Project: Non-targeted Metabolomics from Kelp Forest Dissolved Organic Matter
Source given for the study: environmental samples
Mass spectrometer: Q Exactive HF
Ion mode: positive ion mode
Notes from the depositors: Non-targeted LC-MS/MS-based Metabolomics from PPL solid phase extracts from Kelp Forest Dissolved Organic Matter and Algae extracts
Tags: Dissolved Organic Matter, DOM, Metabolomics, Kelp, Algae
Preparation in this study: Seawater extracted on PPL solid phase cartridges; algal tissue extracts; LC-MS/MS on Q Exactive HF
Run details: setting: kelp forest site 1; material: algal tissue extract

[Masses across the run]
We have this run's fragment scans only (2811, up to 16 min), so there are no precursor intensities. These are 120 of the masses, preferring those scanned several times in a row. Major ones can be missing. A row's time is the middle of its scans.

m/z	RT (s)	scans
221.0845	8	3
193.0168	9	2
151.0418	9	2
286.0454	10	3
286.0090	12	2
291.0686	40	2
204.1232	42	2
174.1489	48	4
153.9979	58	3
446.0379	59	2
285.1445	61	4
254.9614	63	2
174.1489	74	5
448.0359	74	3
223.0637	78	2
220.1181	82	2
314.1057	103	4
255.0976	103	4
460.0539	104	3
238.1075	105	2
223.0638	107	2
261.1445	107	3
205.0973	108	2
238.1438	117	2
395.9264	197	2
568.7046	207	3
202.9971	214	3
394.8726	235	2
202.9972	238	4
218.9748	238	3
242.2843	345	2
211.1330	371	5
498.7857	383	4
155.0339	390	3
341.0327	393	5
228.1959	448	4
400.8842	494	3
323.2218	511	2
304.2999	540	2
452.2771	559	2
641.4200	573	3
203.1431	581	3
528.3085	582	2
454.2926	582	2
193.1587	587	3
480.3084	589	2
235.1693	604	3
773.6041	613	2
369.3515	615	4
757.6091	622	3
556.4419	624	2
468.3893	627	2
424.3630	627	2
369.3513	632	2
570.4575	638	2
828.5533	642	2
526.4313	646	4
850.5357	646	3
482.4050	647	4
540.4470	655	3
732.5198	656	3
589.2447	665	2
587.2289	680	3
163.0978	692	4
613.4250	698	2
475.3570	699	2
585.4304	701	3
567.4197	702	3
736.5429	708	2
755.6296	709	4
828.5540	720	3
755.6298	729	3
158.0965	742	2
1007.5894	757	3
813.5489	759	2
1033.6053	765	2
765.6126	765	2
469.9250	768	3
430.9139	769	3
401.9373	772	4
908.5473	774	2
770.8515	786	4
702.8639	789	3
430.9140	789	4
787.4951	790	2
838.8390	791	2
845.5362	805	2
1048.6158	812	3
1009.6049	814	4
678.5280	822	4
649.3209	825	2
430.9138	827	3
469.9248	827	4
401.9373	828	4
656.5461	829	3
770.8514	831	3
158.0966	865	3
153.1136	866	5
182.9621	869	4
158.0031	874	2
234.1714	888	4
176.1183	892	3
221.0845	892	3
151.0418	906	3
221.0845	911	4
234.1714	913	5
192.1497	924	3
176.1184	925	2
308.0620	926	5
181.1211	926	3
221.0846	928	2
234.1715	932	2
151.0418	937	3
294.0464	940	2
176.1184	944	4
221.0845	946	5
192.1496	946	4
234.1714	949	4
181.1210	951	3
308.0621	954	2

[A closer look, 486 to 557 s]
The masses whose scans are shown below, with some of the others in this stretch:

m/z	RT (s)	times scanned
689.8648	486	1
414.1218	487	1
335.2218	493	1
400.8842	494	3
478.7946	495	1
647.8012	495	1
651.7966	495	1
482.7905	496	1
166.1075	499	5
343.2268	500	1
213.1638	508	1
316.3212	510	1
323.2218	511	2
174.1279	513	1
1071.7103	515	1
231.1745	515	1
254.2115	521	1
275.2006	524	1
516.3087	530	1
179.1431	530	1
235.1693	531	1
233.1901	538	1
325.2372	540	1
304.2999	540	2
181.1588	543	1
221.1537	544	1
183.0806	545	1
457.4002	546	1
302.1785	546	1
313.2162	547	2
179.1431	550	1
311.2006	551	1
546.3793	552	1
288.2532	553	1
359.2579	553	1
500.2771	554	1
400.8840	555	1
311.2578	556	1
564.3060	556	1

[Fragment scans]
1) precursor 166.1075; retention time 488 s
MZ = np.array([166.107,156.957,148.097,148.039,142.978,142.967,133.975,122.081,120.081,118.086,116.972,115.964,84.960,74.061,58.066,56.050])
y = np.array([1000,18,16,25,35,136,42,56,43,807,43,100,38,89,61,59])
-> The ion is C6H16NO4+. (p = 0.93).
Assigned peaks: m/z 56.050 C3H6N+ | m/z 58.066 C3H8N+ | m/z 74.061 C3H8NO+ loss of C3H8O3 | m/z 118.086 C5H12NO2+ loss of CH4O2 | m/z 122.081 C4H12NO3+ loss of C2H4O | m/z 166.107 C6H16NO4+ precursor
Chance of each structure for C6H15NO4 [M+H]+: 2-hydroxy-N,N-bis(2-hydroxyethyl)ethanamine oxide, [O-][N+](CCO)(CCO)CCO (48%) | none of these (52%)

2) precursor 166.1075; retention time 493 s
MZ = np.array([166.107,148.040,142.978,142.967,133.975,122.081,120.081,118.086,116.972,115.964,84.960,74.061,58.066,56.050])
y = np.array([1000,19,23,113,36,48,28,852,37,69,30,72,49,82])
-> The ion is C6H16NO4+. (p = 0.93).
Assigned peaks: m/z 56.050 C3H6N+ | m/z 58.066 C3H8N+ | m/z 74.061 C3H8NO+ loss of C3H8O3 | m/z 118.086 C5H12NO2+ loss of CH4O2 | m/z 122.081 C4H12NO3+ loss of C2H4O | m/z 166.107 C6H16NO4+ precursor
Chance of each structure for C6H15NO4 [M+H]+: 2-hydroxy-N,N-bis(2-hydroxyethyl)ethanamine oxide, [O-][N+](CCO)(CCO)CCO (48%) | none of these (52%)

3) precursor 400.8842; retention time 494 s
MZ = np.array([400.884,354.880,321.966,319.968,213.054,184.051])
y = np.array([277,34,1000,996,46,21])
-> Likely inorganic or metal-containing ion. (p = 0.80)

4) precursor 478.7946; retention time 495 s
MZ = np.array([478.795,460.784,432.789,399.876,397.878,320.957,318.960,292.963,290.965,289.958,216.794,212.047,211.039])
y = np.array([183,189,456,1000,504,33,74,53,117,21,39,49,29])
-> Likely inorganic or metal-containing ion. (p = 0.80)

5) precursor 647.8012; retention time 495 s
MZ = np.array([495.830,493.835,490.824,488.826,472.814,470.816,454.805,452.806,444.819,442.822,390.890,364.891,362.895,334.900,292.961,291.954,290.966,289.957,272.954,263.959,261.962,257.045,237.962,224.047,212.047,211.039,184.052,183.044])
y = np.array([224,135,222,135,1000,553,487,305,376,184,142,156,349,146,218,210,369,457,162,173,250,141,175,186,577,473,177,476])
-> Likely inorganic or metal-containing ion. (p = 0.65)

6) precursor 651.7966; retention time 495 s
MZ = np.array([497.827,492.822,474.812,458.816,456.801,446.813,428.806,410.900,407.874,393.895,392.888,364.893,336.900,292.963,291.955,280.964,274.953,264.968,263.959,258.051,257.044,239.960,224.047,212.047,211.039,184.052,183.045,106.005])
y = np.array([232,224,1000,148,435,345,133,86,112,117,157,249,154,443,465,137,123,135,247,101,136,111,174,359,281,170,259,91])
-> Likely inorganic or metal-containing ion. (p = 0.65)

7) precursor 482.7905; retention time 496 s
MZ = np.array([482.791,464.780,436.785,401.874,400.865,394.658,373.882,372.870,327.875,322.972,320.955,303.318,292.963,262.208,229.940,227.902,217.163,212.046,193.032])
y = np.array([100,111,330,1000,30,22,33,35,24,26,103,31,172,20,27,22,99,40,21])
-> Likely inorganic or metal-containing ion. (p = 0.65)

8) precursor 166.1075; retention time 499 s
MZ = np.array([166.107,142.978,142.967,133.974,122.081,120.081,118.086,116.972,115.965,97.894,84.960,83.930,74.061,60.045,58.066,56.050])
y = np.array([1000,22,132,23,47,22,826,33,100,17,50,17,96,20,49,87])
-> The ion is C6H16NO4+. (p = 0.93).
Assigned peaks: m/z 56.050 C3H6N+ | m/z 58.066 C3H8N+ | m/z 74.061 C3H8NO+ loss of C3H8O3 | m/z 118.086 C5H12NO2+ loss of CH4O2 | m/z 122.081 C4H12NO3+ loss of C2H4O | m/z 166.107 C6H16NO4+ precursor
Chance of each structure for C6H15NO4 [M+H]+: 2-hydroxy-N,N-bis(2-hydroxyethyl)ethanamine oxide, [O-][N+](CCO)(CCO)CCO (48%) | none of these (52%)

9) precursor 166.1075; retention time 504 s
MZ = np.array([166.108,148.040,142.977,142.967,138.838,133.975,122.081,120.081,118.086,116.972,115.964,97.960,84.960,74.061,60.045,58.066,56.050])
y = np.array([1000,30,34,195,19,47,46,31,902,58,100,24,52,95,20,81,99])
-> The ion is C6H16NO4+. (p = 0.93).
Assigned peaks: m/z 56.050 C3H6N+ | m/z 58.066 C3H8N+ | m/z 74.061 C3H8NO+ loss of C3H8O3 | m/z 118.086 C5H12NO2+ loss of CH4O2 | m/z 122.081 C4H12NO3+ loss of C2H4O | m/z 166.108 C6H16NO4+ precursor
Chance of each structure for C6H15NO4 [M+H]+: 2-hydroxy-N,N-bis(2-hydroxyethyl)ethanamine oxide, [O-][N+](CCO)(CCO)CCO (48%) | none of these (52%)

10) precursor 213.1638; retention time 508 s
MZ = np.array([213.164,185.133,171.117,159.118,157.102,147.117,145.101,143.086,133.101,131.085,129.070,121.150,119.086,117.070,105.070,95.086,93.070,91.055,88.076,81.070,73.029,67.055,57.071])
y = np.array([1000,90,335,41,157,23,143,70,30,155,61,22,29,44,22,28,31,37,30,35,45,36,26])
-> The ion is C16H21+. (p = 1.00).
Assigned peaks: m/z 57.071 C4H9+ | m/z 67.055 C5H7+ | m/z 81.070 C6H9+ | m/z 91.055 C7H7+ | m/z 93.070 C7H9+ | m/z 95.086 C7H11+ | m/z 105.070 C8H9+ | m/z 117.070 C9H9+ loss of C7H12 | m/z 119.086 C9H11+ loss of C7H10 | m/z 129.070 C10H9+ loss of C6H12 | m/z 131.085 C10H11+ loss of C6H10 | m/z 133.101 C10H13+ loss of C6H8 | m/z 143.086 C11H11+ loss of C5H10 | m/z 145.101 C11H13+ loss of C5H8 | m/z 147.117 C11H15+ loss of C5H6 | m/z 157.102 C12H13+ loss of C4H8 | m/z 159.118 C12H15+ loss of C4H6 | m/z 171.117 C13H15+ loss of C3H6 | m/z 185.133 C14H17+ loss of C2H4 | m/z 213.164 C16H21+ precursor

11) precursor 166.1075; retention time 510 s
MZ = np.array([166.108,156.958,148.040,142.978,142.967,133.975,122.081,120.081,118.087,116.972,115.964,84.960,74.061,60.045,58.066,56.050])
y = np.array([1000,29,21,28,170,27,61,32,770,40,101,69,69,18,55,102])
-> The ion is C6H16NO4+. (p = 0.93).
Assigned peaks: m/z 56.050 C3H6N+ | m/z 58.066 C3H8N+ | m/z 74.061 C3H8NO+ loss of C3H8O3 | m/z 118.087 C5H12NO2+ loss of CH4O2 | m/z 122.081 C4H12NO3+ loss of C2H4O | m/z 166.108 C6H16NO4+ precursor
Chance of each structure for C6H15NO4 [M+H]+: 2-hydroxy-N,N-bis(2-hydroxyethyl)ethanamine oxide, [O-][N+](CCO)(CCO)CCO (48%) | none of these (52%)

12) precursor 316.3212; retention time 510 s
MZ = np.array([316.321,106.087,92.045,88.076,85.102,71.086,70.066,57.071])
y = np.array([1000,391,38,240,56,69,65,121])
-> The ion is C19H42NO2+. (p = 1.00).
Assigned peaks: m/z 57.071 C4H9+ | m/z 71.086 C5H11+ | m/z 85.102 C6H13+ | m/z 316.321 C19H42NO2+ precursor

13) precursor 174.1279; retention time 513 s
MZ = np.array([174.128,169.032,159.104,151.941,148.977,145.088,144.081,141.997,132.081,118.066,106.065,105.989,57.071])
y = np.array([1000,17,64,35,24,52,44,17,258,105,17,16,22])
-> Likely 2,2,4-Trimethyl-1,2-dihydroquinoline, CC1=CC(C)(C)Nc2ccccc21 (C12H15N, [M+H]+). (p = 0.81).
Assigned peaks: m/z 57.071 C4H9+ | m/z 106.065 C7H8N+ loss of C5H8 | m/z 118.066 C8H8N+ loss of C4H8 | m/z 132.081 C9H10N+ loss of C3H6 | m/z 144.081 C10H10N+ loss of C2H6 | m/z 145.088 C10H11N+• | m/z 159.104 C11H13N+• | m/z 174.128 C12H16N+ precursor
Chance of each structure for C12H15N [M+H]+: 2,2,4-Trimethyl-1,2-dihydroquinoline, CC1=CC(C)(C)Nc2ccccc21 (81%) | none of these (19%)

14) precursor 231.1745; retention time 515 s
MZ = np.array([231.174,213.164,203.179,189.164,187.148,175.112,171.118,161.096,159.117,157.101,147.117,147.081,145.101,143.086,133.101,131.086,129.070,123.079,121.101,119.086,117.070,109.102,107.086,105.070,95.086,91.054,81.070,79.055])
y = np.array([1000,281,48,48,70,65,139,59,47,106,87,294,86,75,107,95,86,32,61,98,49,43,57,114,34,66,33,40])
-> The ion is C16H23O+. (p = 1.00).
Assigned peaks: m/z 79.055 C6H7+ | m/z 81.070 C6H9+ | m/z 91.054 C7H7+ | m/z 95.086 C7H11+ | m/z 105.070 C8H9+ | m/z 107.086 C8H11+ | m/z 109.102 C8H13+ | m/z 117.070 C9H9+ | m/z 119.086 C9H11+ | m/z 121.101 C9H13+ | m/z 129.070 C10H9+ | m/z 131.086 C10H11+ | m/z 133.101 C10H13+ loss of C6H10O | m/z 143.086 C11H11+ loss of C5H12O | m/z 145.101 C11H13+ loss of C5H10O | m/z 147.081 C10H11O+ loss of C6H12 | m/z 147.117 C11H15+ loss of C5H8O | m/z 157.101 C12H13+ loss of C4H10O | m/z 159.117 C12H15+ loss of C4H8O | m/z 161.096 C11H13O+ loss of C5H10 | m/z 171.118 C13H15+ loss of C3H8O | m/z 175.112 C12H15O+ loss of C4H8 | m/z 187.148 C14H19+ loss of C2H4O | m/z 189.164 C14H21+ loss of C2H2O | m/z 203.179 C15H23+ loss of CO | m/z 213.164 C16H21+ loss of H2O | m/z 231.174 C16H23O+ precursor

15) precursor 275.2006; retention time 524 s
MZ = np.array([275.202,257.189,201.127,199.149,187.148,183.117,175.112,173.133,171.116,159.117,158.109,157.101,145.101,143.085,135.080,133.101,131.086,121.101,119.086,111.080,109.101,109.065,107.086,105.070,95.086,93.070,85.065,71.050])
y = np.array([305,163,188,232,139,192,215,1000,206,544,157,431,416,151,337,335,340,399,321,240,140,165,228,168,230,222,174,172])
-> The ion is C18H27O2+. (p = 1.00). Likely class: Prenol lipids.
Assigned peaks: m/z 71.050 C4H7O+ | m/z 85.065 C5H9O+ | m/z 93.070 C7H9+ | m/z 95.086 C7H11+ | m/z 105.070 C8H9+ | m/z 107.086 C8H11+ | m/z 109.065 C7H9O+ | m/z 109.101 C8H13+ | m/z 111.080 C7H11O+ | m/z 119.086 C9H11+ | m/z 121.101 C9H13+ | m/z 131.086 C10H11+ | m/z 133.101 C10H13+ | m/z 135.080 C9H11O+ | m/z 143.085 C11H11+ | m/z 145.101 C11H13+ | m/z 157.101 C12H13+ | m/z 158.109 C12H14+• | m/z 159.117 C12H15+ | m/z 171.116 C13H15+ | m/z 173.133 C13H17+ | m/z 175.112 C12H15O+ | m/z 187.148 C14H19+ loss of C4H8O2 | m/z 199.149 C15H19+ loss of C3H8O2 | m/z 201.127 C14H17O+ loss of C4H10O | m/z 275.202 C18H27O2+ precursor

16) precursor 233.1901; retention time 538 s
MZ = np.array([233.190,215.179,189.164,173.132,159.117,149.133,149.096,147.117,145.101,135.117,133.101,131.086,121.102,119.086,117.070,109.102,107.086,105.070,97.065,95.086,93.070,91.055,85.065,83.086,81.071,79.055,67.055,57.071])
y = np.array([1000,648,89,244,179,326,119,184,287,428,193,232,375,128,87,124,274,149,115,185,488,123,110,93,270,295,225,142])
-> The ion is C16H25O+. (p = 1.00).
Assigned peaks: m/z 57.071 C4H9+ | m/z 67.055 C5H7+ | m/z 79.055 C6H7+ | m/z 81.071 C6H9+ | m/z 83.086 C6H11+ | m/z 85.065 C5H9O+ | m/z 91.055 C7H7+ | m/z 93.070 C7H9+ | m/z 95.086 C7H11+ | m/z 97.065 C6H9O+ | m/z 105.070 C8H9+ | m/z 107.086 C8H11+ | m/z 109.102 C8H13+ | m/z 117.070 C9H9+ | m/z 119.086 C9H11+ | m/z 121.102 C9H13+ | m/z 131.086 C10H11+ | m/z 133.101 C10H13+ | m/z 135.117 C10H15+ loss of C6H10O | m/z 145.101 C11H13+ loss of C5H12O | m/z 147.117 C11H15+ loss of C5H10O | m/z 149.096 C10H13O+ loss of C6H12 | m/z 149.133 C11H17+ loss of C5H8O | m/z 159.117 C12H15+ loss of C4H10O | m/z 173.132 C13H17+ loss of C3H8O | m/z 189.164 C14H21+ loss of C2H4O | m/z 215.179 C16H23+ loss of H2O | m/z 233.190 C16H25O+ precursor

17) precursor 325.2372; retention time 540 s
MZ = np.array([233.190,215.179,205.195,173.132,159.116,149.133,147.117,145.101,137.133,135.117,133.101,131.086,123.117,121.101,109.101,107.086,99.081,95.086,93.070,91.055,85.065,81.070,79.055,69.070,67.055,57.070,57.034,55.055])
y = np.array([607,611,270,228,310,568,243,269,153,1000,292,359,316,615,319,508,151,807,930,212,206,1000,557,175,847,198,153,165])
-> Probably MG 16:3, C19H32O4, as [M+H]+. (p = 0.87).
Assigned peaks: m/z 55.055 C4H7+ | m/z 57.034 C3H5O+ | m/z 57.070 C4H9+ | m/z 67.055 C5H7+ | m/z 69.070 C5H9+ | m/z 79.055 C6H7+ | m/z 81.070 C6H9+ | m/z 85.065 C5H9O+ | m/z 91.055 C7H7+ | m/z 93.070 C7H9+ | m/z 95.086 C7H11+ | m/z 99.081 C6H11O+ | m/z 107.086 C8H11+ | m/z 109.101 C8H13+ | m/z 121.101 C9H13+ | m/z 123.117 C9H15+ | m/z 131.086 C10H11+ | m/z 133.101 C10H13+ | m/z 135.117 C10H15+ | m/z 137.133 C10H17+ | m/z 145.101 C11H13+ | m/z 147.117 C11H15+ | m/z 149.133 C11H17+ | m/z 159.116 C12H15+ | m/z 173.132 C13H17+ | m/z 205.195 C15H25+ | m/z 215.179 C16H23+ | m/z 233.190 C16H25O+ loss of C3H8O3

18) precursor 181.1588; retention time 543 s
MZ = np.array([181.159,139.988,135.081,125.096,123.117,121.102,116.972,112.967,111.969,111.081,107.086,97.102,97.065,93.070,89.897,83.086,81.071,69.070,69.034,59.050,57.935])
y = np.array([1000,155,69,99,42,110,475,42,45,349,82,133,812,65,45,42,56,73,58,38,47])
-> The ion is C12H21O+. (p = 1.00). Likely class: Organooxygen compounds.
Assigned peaks: m/z 59.050 C3H7O+ | m/z 69.034 C4H5O+ | m/z 69.070 C5H9+ | m/z 81.071 C6H9+ | m/z 83.086 C6H11+ loss of C6H10O | m/z 93.070 C7H9+ loss of C5H12O | m/z 97.065 C6H9O+ loss of C6H12 | m/z 97.102 C7H13+ loss of C5H8O | m/z 107.086 C8H11+ loss of C4H10O | m/z 111.081 C7H11O+ loss of C5H10 | m/z 121.102 C9H13+ loss of C3H8O | m/z 123.117 C9H15+ loss of C3H6O | m/z 125.096 C8H13O+ loss of C4H8 | m/z 181.159 C12H21O+ precursor

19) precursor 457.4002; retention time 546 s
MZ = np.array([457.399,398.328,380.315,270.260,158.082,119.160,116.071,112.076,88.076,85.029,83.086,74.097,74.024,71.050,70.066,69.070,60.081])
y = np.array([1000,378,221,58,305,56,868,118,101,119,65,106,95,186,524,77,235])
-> Neutral losses: C3H9N to 398.328. Ranked ion formulas (unconfirmed): C26H53N2O4+, score 0.73. Top candidate: [M+H]+ of C26H52N2O4. Assuming C26H53N2O4+: fragment formulas: 398.328 C23H44NO4+, 158.082 C7H12NO3+, 116.071 C5H10NO2+, 112.076 C6H10NO+, 88.076 C4H10NO+, 85.029 C4H5O2+, 83.086 C6H11+, 74.097 C4H12N+, 74.024 C2H4NO2+, 71.050 C4H7O+, 70.066 C4H8N+, 69.070 C5H9+, 60.081 C3H10N+. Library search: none.

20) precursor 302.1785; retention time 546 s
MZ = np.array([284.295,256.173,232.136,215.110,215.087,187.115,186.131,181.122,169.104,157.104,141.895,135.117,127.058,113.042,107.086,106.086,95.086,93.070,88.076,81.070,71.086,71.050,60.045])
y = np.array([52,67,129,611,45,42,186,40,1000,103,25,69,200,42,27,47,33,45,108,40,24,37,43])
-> Ion C15H28NO3S+, likely [M+H]+ of C15H27NO3S; structure open. (p = 0.95). Likely class: Carboxylic acids and derivatives.
Assigned peaks: m/z 60.045 C2H6NO+ | m/z 81.070 C6H9+ | m/z 88.076 C4H10NO+ | m/z 93.070 C7H9+ | m/z 106.086 C4H12NO2+ | m/z 113.042 C6H9S+ | m/z 127.058 C7H11S+ | m/z 135.117 C10H15+ | m/z 157.104 C9H17S+ | m/z 169.104 C10H17S+ | m/z 186.131 C10H20NS+ | m/z 187.115 C10H19OS+ | m/z 215.110 C11H19O2S+ loss of C4H9NO | m/z 232.136 C11H22NO2S+ loss of C4H6O | m/z 256.173 C14H26NOS+ loss of CH2O2

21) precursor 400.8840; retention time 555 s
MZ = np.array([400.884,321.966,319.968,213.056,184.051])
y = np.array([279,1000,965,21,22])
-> Likely inorganic or metal-containing ion. (p = 0.80)

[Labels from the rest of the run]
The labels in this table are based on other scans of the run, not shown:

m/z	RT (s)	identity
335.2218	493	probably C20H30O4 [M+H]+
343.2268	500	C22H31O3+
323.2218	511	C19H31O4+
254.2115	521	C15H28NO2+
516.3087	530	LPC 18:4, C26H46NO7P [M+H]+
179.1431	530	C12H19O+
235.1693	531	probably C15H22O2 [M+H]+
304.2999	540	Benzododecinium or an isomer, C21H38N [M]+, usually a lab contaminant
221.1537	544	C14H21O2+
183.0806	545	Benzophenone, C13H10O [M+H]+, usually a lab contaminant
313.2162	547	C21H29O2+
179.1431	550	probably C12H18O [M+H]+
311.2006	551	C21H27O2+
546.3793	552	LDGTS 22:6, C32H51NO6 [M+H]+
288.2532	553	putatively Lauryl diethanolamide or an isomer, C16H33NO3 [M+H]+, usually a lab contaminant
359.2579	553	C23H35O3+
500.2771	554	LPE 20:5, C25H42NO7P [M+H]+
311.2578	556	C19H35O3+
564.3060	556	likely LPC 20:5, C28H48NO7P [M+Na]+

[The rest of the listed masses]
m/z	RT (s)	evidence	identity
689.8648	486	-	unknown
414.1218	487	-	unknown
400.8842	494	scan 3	probably an inorganic or metal-containing ion
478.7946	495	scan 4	probably an inorganic or metal-containing ion
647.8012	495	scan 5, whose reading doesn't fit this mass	unknown
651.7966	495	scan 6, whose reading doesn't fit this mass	unknown
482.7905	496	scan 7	probably an inorganic or metal-containing ion
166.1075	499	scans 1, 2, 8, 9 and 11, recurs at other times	C6H16NO4+ (perhaps background, or a peak's tail)
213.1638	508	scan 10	C16H21+
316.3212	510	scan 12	C19H42NO2+
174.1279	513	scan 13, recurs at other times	likely 2,2,4-Trimethyl-1,2-dihydroquinoline, C12H15N [M+H]+, usually a lab contaminant (perhaps background, or a peak's tail)
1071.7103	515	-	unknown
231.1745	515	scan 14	C16H23O+
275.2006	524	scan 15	C18H27O2+
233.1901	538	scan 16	C16H25O+
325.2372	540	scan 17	likely MG 16:3, C19H32O4 [M+H]+
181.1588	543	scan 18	C12H21O+
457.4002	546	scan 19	unknown
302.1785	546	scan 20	probably C15H27NO3S [M+H]+
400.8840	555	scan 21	probably an inorganic or metal-containing ion